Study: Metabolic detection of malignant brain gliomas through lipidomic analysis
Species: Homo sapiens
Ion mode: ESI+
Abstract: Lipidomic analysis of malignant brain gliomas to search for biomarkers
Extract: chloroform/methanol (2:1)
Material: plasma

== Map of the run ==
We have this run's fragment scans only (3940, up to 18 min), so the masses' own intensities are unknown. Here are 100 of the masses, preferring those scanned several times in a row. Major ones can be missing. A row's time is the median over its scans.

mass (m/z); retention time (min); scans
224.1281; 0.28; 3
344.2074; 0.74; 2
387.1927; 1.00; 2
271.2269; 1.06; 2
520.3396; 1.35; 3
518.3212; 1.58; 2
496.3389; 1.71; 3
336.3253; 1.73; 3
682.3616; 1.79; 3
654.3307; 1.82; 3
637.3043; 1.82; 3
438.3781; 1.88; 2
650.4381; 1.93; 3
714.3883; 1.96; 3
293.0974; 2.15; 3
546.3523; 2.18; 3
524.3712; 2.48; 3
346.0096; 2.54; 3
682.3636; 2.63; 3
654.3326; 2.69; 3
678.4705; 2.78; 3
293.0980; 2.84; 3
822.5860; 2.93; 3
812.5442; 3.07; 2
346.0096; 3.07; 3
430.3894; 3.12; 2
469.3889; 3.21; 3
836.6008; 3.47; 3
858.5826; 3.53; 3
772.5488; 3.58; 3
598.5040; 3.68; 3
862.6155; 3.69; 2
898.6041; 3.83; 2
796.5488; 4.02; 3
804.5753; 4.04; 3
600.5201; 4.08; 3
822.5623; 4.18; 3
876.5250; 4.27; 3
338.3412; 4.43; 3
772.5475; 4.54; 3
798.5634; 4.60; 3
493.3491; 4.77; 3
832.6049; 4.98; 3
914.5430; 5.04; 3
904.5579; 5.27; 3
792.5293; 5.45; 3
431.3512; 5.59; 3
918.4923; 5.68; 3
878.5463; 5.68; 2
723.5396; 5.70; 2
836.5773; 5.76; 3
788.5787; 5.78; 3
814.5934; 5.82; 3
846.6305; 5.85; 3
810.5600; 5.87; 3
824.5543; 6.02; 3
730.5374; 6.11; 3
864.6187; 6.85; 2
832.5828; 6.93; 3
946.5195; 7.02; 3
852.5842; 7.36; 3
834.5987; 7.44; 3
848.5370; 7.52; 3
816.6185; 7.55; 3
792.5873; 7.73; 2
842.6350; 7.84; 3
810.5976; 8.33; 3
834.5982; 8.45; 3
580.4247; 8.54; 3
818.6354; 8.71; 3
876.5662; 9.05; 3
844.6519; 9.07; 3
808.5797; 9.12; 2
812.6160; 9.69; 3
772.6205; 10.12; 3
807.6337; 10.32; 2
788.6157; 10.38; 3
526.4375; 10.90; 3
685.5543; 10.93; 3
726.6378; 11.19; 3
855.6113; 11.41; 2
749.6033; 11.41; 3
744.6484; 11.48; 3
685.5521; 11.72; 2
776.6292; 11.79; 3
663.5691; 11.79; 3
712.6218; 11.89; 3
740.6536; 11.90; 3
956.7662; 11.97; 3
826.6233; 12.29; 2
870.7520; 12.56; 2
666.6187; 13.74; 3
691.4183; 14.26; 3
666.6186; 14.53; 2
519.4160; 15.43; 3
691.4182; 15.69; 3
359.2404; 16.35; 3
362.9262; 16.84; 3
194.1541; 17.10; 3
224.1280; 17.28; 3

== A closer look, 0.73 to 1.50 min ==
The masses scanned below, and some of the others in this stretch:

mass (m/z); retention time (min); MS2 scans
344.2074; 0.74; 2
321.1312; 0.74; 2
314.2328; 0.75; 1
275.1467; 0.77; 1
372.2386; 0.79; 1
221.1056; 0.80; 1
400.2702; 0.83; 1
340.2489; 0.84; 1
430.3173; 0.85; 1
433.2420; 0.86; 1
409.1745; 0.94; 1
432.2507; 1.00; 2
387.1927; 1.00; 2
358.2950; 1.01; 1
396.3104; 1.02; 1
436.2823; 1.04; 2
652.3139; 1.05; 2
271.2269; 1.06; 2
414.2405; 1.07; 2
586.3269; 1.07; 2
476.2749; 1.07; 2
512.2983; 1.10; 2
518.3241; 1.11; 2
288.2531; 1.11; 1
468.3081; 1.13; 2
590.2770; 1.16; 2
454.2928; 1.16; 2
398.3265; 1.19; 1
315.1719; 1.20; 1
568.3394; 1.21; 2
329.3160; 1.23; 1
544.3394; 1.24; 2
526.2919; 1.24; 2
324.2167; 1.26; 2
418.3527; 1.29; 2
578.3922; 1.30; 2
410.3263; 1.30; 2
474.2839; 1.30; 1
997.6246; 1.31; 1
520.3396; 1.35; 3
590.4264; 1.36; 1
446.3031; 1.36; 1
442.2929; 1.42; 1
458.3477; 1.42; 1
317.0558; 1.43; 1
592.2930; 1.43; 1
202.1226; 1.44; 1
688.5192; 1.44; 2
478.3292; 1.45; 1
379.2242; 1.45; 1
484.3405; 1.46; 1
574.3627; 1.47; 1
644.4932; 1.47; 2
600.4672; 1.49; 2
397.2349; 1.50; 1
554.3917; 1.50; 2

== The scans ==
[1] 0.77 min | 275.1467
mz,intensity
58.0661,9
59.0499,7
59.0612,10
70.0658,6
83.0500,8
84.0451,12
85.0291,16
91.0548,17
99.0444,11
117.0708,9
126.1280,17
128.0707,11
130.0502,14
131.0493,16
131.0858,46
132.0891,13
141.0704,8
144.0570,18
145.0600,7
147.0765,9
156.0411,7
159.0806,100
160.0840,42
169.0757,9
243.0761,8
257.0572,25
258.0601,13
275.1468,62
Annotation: Small ions: 141.0704 C11H9+, 131.0858 C10H11+, 126.1280 C8H16N+, 117.0708 C9H9+, 91.0548 C7H7+, 84.0451 C4H6NO+, 83.0500 C5H7O+, 70.0658 C4H8N+, 59.0612 C2H7N2+, 59.0499 C3H7O+, 58.0661 C3H8N+. Often a marker: 91.0548 (benzyl or tropylium); isomers are possible.

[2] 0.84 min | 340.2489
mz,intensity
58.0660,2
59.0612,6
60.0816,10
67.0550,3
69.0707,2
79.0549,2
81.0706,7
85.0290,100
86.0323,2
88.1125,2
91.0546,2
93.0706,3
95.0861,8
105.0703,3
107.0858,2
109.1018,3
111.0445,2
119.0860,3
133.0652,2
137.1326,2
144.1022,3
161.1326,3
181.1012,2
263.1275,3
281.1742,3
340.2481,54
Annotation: [M+H]+ of CAR 12:2, C19H33NO4 (rule-based lipid annotation).
Peak assignments:
- m/z 60.0816 C3H10N+
- m/z 81.0706 C6H9+
- m/z 85.0290 C4H5O2+
- m/z 95.0861 C7H11+
- m/z 340.2481 C19H34NO4+ (precursor)

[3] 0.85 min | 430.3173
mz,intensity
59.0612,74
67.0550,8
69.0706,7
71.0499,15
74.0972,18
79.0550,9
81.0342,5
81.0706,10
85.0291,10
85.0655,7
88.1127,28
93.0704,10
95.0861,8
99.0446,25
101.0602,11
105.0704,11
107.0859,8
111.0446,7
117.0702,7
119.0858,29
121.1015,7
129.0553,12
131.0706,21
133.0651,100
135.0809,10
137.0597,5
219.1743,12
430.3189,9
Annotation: Small ions: 121.1015 C9H13+, 119.0858 C9H11+, 117.0702 C9H9+, 107.0859 C8H11+, 105.0704 C8H9+, 95.0861 C7H11+, 93.0704 C7H9+, 88.1127 C5H14N+, 85.0655 C5H9O+, 85.0291 C4H5O2+, 81.0706 C6H9+, 81.0342 C5H5O+, 79.0550 C6H7+, 74.0972 C4H12N+, 71.0499 C4H7O+, 69.0706 C5H9+, 67.0550 C5H7+, 59.0612 C2H7N2+.

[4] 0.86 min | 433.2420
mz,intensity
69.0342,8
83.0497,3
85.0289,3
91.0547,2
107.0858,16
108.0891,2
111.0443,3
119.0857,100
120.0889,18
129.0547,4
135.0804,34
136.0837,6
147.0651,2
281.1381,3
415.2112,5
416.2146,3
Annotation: Candidate ion formulas, none certain: C22H33N4O5+, score 0.19. Small ions: 119.0857 C9H11+, 107.0858 C8H11+, 69.0342 C4H5O+.

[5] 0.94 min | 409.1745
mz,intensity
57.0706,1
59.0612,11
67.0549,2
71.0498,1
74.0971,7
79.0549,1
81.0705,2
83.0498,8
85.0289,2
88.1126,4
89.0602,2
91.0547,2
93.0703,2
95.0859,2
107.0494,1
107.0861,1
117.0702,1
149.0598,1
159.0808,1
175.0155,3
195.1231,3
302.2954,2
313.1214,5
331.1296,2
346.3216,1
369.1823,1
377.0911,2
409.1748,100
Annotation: Candidate ion formulas, none certain: C23H25N2O5+, score 0.31. Precursor loses C6H6 to 331.1296. Small ions: 117.0702 C9H9+, 107.0861 C8H11+, 95.0859 C7H11+, 93.0703 C7H9+, 91.0547 C7H7+, 89.0602 C4H9O2+, 88.1126 C5H14N+, 85.0289 C4H5O2+, 81.0705 C6H9+, 79.0549 C6H7+, 74.0971 C4H12N+, 71.0498 C4H7O+, 67.0549 C5H7+, 59.0612 C2H7N2+, 57.0706 C4H9+. Often a marker: 91.0547 (benzyl or tropylium), 89.0602 (polyethylene glycol unit); isomers are possible.

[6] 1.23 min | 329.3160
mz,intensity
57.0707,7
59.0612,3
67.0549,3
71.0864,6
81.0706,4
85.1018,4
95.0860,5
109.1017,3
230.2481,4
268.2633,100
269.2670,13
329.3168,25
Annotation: [M+H]+ of C19H40N2O2; probably N,N-dimethyl-3-(tetradecanoylamino)propan-1-amine oxide, CCCCCCCCCCCCCC(=O)NCCC[N+](C)(C)[O-] or a near isomer. (p = 0.71). Likely class: Fatty Acyls.
Peak assignments:
- m/z 57.0707 C4H9+
- m/z 71.0864 C5H11+
- m/z 95.0860 C7H11+
- m/z 230.2481 C14H32NO+ (loss of C5H9NO)
- m/z 268.2633 C17H34NO+ (loss of C2H7NO)
- m/z 329.3168 C19H41N2O2+ (precursor)

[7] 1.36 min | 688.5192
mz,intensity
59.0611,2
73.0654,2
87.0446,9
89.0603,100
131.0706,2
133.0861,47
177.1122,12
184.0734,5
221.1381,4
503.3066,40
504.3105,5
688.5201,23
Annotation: C34H74NO12+; most likely C34H70O12 as [M+NH4]+. No structure assigned. (p = 0.88). Likely class: Organooxygen compounds.
Structure candidates for C34H70O12 [M+NH4]+, most likely first:
- CCCCCCCCCCCCOCCOCCOCCOCCOCCOCCOCCOCCOCCOCCOCCO: 0.36
- CCCCCCCCCCC(C)OCCOCCOCCOCCOCCOCCOCCOCCOCCOCCOCCO (in silico): 0.04
- none of these: 0.60
Peak assignments:
- m/z 87.0446 C4H7O2+
- m/z 89.0603 C4H9O2+
- m/z 133.0861 C6H13O3+
- m/z 177.1122 C8H17O4+
- m/z 503.3066 C22H47O12+
- m/z 688.5201 C34H74NO12+ (precursor)

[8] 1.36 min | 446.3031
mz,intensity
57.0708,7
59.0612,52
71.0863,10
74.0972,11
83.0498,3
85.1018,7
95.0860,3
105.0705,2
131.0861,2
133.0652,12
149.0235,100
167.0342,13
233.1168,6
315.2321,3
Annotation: Small ions: 85.1018 C6H13+, 74.0972 C4H12N+, 71.0863 C5H11+, 59.0612 C2H7N2+, 57.0708 C4H9+.

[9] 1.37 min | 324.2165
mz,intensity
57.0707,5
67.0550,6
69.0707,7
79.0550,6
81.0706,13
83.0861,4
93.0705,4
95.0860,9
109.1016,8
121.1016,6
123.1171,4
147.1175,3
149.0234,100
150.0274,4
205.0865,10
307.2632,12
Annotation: C18H30NO4+; most likely C18H26O4 as [M+NH4]+. No structure assigned. (p = 0.89). Likely class: Benzene and substituted derivatives.
Peak assignments:
- m/z 57.0707 C4H9+
- m/z 67.0550 C5H7+
- m/z 69.0707 C5H9+
- m/z 79.0550 C6H7+
- m/z 81.0706 C6H9+
- m/z 83.0861 C6H11+
- m/z 93.0705 C7H9+
- m/z 95.0860 C7H11+
- m/z 109.1016 C8H13+
- m/z 121.1016 C9H13+
- m/z 149.0234 C8H5O3+

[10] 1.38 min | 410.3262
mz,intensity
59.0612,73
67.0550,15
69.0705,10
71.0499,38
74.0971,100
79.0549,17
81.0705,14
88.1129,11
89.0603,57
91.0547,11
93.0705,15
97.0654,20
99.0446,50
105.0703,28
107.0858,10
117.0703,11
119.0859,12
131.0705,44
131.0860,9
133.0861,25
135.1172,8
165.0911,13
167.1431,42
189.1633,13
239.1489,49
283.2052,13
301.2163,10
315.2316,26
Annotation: Small ions: 135.1172 C10H15+, 131.0860 C10H11+, 119.0859 C9H11+, 117.0703 C9H9+, 107.0858 C8H11+, 105.0703 C8H9+, 93.0705 C7H9+, 91.0547 C7H7+, 89.0603 C4H9O2+, 88.1129 C5H14N+, 81.0705 C6H9+, 79.0549 C6H7+, 74.0971 C4H12N+, 71.0499 C4H7O+, 69.0705 C5H9+, 67.0550 C5H7+, 59.0612 C2H7N2+. Often a marker: 89.0603 (polyethylene glycol unit); isomers are possible.

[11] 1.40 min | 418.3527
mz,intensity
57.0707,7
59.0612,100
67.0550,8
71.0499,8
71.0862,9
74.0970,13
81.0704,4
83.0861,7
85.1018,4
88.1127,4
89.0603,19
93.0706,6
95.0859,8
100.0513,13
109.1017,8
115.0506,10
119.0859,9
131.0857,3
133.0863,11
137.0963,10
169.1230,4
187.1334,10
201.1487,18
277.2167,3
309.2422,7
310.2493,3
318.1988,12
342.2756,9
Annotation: Small ions: 119.0859 C9H11+, 109.1017 C8H13+, 95.0859 C7H11+, 93.0706 C7H9+, 89.0603 C4H9O2+, 83.0861 C6H11+, 74.0970 C4H12N+, 71.0862 C5H11+, 71.0499 C4H7O+, 67.0550 C5H7+, 59.0612 C2H7N2+, 57.0707 C4H9+. Often a marker: 89.0603 (polyethylene glycol unit); isomers are possible.

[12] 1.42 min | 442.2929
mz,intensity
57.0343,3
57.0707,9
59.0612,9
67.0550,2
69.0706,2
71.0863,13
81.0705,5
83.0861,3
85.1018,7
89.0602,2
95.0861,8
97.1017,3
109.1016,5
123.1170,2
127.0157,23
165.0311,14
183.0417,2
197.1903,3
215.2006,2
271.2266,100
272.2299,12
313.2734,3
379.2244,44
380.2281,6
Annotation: C20H45NO7P+; most likely C20H41O7P as [M+NH4]+. No structure assigned. (p = 0.86).
Structure candidates for C20H41O7P [M+NH4]+, most likely first:
- CCCCCCCCCCCCC(=O)OCC(O)COP(=O)(OCC)OCC (in silico): 0.16
- none of these: 0.84
Peak assignments:
- m/z 57.0707 C4H9+
- m/z 71.0863 C5H11+
- m/z 81.0705 C6H9+
- m/z 85.1018 C6H13+
- m/z 95.0861 C7H11+
- m/z 109.1016 C8H13+
- m/z 127.0157 C2H8O4P+
- m/z 165.0311 C5H10O4P+
- m/z 271.2266 C16H31O3+
- m/z 379.2244 C18H36O6P+

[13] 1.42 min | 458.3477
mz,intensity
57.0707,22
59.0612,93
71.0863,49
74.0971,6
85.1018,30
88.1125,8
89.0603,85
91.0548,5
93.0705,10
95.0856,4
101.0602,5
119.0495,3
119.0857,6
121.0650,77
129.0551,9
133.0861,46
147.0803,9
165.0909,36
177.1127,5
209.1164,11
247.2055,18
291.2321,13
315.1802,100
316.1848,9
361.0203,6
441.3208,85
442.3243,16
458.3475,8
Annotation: [M+NH4]+ of C25H44O6; a weak lead is CCCCCCC(C)(C)c1ccc(OCCOCCOCCOCCOCCO)cc1 or something close to it. (p = 0.52).
Structure candidates for C25H44O6 [M+NH4]+, most likely first:
- CCCCCCC(C)(C)c1ccc(OCCOCCOCCOCCOCCO)cc1: 0.40
- CCCCCCCCCc1ccc(OCCOCCOCCOCCOCCO)cc1: 0.12
- CCC(C)CCC(CC)c1ccc(OCCOCCOCCOCCOCCO)cc1: 0.03
- none of these: 0.45
Peak assignments:
- m/z 57.0707 C4H9+
- m/z 71.0863 C5H11+
- m/z 85.1018 C6H13+
- m/z 91.0548 C7H7+
- m/z 93.0705 C7H9+
- m/z 95.0856 C7H11+
- m/z 101.0602 C5H9O2+
- m/z 119.0857 C9H11+
- m/z 121.0650 C8H9O+
- m/z 129.0551 C6H9O3+
- m/z 147.0803 C10H11O+
- m/z 165.0909 C10H13O2+
- m/z 247.2055 C17H27O+
- m/z 315.1802 C16H27O6+
- m/z 441.3208 C25H45O6+ (loss of NH3)
- m/z 458.3475 C25H48NO6+ (precursor)

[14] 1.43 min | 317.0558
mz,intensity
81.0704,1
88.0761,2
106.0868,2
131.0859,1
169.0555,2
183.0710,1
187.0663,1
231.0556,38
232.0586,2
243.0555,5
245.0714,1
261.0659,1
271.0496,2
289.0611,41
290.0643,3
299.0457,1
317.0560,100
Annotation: Candidate ion formulas, none certain: C13H14N2NaO4S+, score 0.14; C10H13N4O6S+, score 0.09. Precursor loses CO to 289.0611, C2H2O3 to 243.0555, C3H2O3 to 231.0556. Small ions: 106.0868 C4H12NO2+.

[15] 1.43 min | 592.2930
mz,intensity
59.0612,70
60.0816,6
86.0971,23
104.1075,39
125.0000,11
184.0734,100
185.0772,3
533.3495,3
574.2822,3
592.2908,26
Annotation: Small ions: 104.1075 C5H14NO+, 86.0971 C5H12N+, 60.0816 C3H10N+, 59.0612 C2H7N2+. Often a marker: 104.1075 (choline); isomers are possible.

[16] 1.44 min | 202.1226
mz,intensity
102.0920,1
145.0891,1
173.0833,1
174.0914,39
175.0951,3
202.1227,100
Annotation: [M+H]+ of C13H15NO; best candidate, uncertain: 6-ethoxy-2,4-dimethylquinoline, CCOc1ccc2nc(C)cc(C)c2c1. (p = 0.66).
Structure candidates for C13H15NO [M+H]+, most likely first:
- 6-ethoxy-2,4-dimethylquinoline, CCOc1ccc2nc(C)cc(C)c2c1: 0.66
- none of these: 0.34
Peak assignments:
- m/z 174.0914 C11H12NO+ (loss of C2H4)
- m/z 202.1227 C13H16NO+ (precursor)

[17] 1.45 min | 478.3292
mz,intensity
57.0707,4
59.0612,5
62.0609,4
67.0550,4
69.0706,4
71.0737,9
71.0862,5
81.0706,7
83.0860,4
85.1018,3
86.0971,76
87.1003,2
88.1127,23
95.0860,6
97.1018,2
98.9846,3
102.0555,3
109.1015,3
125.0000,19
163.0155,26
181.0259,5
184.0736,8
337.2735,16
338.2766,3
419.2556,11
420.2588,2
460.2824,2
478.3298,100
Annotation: Likely the lipid LPC 16:0 (C24H50NO7P, [M+H-H2O]+). (p = 0.79).
Peak assignments:
- m/z 57.0707 C4H9+
- m/z 62.0609 C2H8NO+
- m/z 67.0550 C5H7+
- m/z 69.0706 C5H9+
- m/z 71.0862 C5H11+
- m/z 81.0706 C6H9+
- m/z 83.0860 C6H11+
- m/z 85.1018 C6H13+
- m/z 86.0971 C5H12N+
- m/z 88.1127 C5H14N+
- m/z 95.0860 C7H11+
- m/z 102.0555 C4H8NO2+
- m/z 125.0000 C2H6O4P+
- m/z 163.0155 C5H8O4P+
- m/z 181.0259 C5H10O5P+
- m/z 337.2735 C21H37O3+
- m/z 419.2556 C21H40O6P+ (loss of C3H9N)
- m/z 478.3298 C24H49NO6P+ (precursor)

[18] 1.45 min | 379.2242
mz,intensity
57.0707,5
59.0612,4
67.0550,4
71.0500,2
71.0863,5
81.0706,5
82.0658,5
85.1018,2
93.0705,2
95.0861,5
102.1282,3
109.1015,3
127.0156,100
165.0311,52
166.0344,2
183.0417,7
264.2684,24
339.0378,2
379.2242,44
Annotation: Ion formula probably C18H36O6P+. Possibly formed in the source. (p = 0.65).
Peak assignments:
- m/z 57.0707 C4H9+
- m/z 71.0863 C5H11+
- m/z 81.0706 C6H9+
- m/z 95.0861 C7H11+
- m/z 127.0156 C2H8O4P+
- m/z 165.0311 C5H10O4P+
- m/z 183.0417 C5H12O5P+
- m/z 379.2242 C18H36O6P+ (precursor)

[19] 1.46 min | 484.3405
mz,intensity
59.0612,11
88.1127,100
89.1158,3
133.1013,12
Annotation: Small ions: 133.1013 C10H13+, 88.1127 C5H14N+, 59.0612 C2H7N2+.

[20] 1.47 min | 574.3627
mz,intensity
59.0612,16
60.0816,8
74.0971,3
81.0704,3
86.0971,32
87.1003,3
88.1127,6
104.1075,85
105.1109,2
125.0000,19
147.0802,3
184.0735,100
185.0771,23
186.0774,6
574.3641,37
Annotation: Small ions: 104.1075 C5H14NO+, 88.1127 C5H14N+, 86.0971 C5H12N+, 60.0816 C3H10N+, 59.0612 C2H7N2+. Often a marker: 104.1075 (choline); isomers are possible.

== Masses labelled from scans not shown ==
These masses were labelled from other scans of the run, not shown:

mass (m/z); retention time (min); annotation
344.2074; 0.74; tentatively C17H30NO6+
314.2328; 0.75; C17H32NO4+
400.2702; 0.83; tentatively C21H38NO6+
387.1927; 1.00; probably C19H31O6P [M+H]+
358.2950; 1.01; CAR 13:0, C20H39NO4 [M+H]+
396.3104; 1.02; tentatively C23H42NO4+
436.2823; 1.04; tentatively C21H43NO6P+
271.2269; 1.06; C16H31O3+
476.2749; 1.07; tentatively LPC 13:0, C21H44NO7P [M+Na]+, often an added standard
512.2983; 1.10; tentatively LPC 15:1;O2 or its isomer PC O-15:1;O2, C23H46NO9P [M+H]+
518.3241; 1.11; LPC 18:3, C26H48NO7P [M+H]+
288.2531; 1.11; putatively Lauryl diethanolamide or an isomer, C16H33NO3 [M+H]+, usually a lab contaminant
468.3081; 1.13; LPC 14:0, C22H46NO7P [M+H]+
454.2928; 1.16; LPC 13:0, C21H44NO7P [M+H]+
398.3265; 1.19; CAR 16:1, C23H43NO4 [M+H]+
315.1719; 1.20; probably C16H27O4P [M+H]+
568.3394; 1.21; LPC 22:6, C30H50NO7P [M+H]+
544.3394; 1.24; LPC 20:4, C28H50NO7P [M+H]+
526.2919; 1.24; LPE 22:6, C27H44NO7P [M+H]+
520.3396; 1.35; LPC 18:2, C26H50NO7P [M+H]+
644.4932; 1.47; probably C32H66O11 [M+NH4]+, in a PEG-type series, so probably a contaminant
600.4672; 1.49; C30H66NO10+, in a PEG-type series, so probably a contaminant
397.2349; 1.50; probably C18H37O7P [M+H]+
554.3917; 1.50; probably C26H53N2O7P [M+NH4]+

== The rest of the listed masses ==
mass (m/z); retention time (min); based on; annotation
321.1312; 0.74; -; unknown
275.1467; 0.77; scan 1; unknown
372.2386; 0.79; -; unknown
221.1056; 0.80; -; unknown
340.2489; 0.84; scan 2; CAR 12:2, C19H33NO4 [M+H]+
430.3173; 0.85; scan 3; unknown
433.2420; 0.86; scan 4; unknown
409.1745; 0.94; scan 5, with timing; probably [M+Na]+ of the molecule that gives 387.1927 (C19H31O6P)
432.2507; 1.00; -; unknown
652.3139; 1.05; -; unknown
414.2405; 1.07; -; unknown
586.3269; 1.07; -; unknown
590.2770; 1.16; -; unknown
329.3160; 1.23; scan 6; likely N,N-dimethyl-3-(tetradecanoylamino)propan-1-amine oxide or an isomer, C19H40N2O2 [M+H]+, usually a lab contaminant
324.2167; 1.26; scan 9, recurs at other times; probably C18H26O4 [M+NH4]+ (perhaps background, or a peak's tail)
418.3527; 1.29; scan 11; unknown
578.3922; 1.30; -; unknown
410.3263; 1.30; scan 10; unknown
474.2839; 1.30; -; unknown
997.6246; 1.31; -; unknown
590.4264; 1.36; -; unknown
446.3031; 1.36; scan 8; unknown
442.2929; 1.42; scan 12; probably C20H41O7P [M+NH4]+
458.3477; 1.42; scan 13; tentatively CCCCCCC(C)(C)c1ccc(OCCOCCOCCOCCOCCO)cc1 or an isomer, C25H44O6 [M+NH4]+, usually a lab contaminant
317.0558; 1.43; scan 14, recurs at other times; unknown (perhaps background, or a peak's tail)
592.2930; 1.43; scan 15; unknown
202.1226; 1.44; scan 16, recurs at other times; tentatively 6-ethoxy-2,4-dimethylquinoline, C13H15NO [M+H]+ (perhaps background, or a peak's tail)
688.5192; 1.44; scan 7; probably C34H70O12 [M+NH4]+, in a PEG-type series, so probably a contaminant
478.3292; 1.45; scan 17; likely LPC 16:0, C24H50NO7P [M+H-H2O]+
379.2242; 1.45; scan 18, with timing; probably [M+H-H2O]+ of the molecule that gives 397.2349 (C18H37O7P)
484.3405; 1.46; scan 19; unknown
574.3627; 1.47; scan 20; unknown

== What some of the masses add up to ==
- At 1.00 min, 2 masses probably come from one molecule, C19H31O6P: 387.1927 [M+H]+ and 409.1745 [M+Na]+.
- At 1.50 min, 2 masses probably come from one molecule, C18H37O7P: 397.2349 [M+H]+ and 379.2242 [M+H-H2O]+.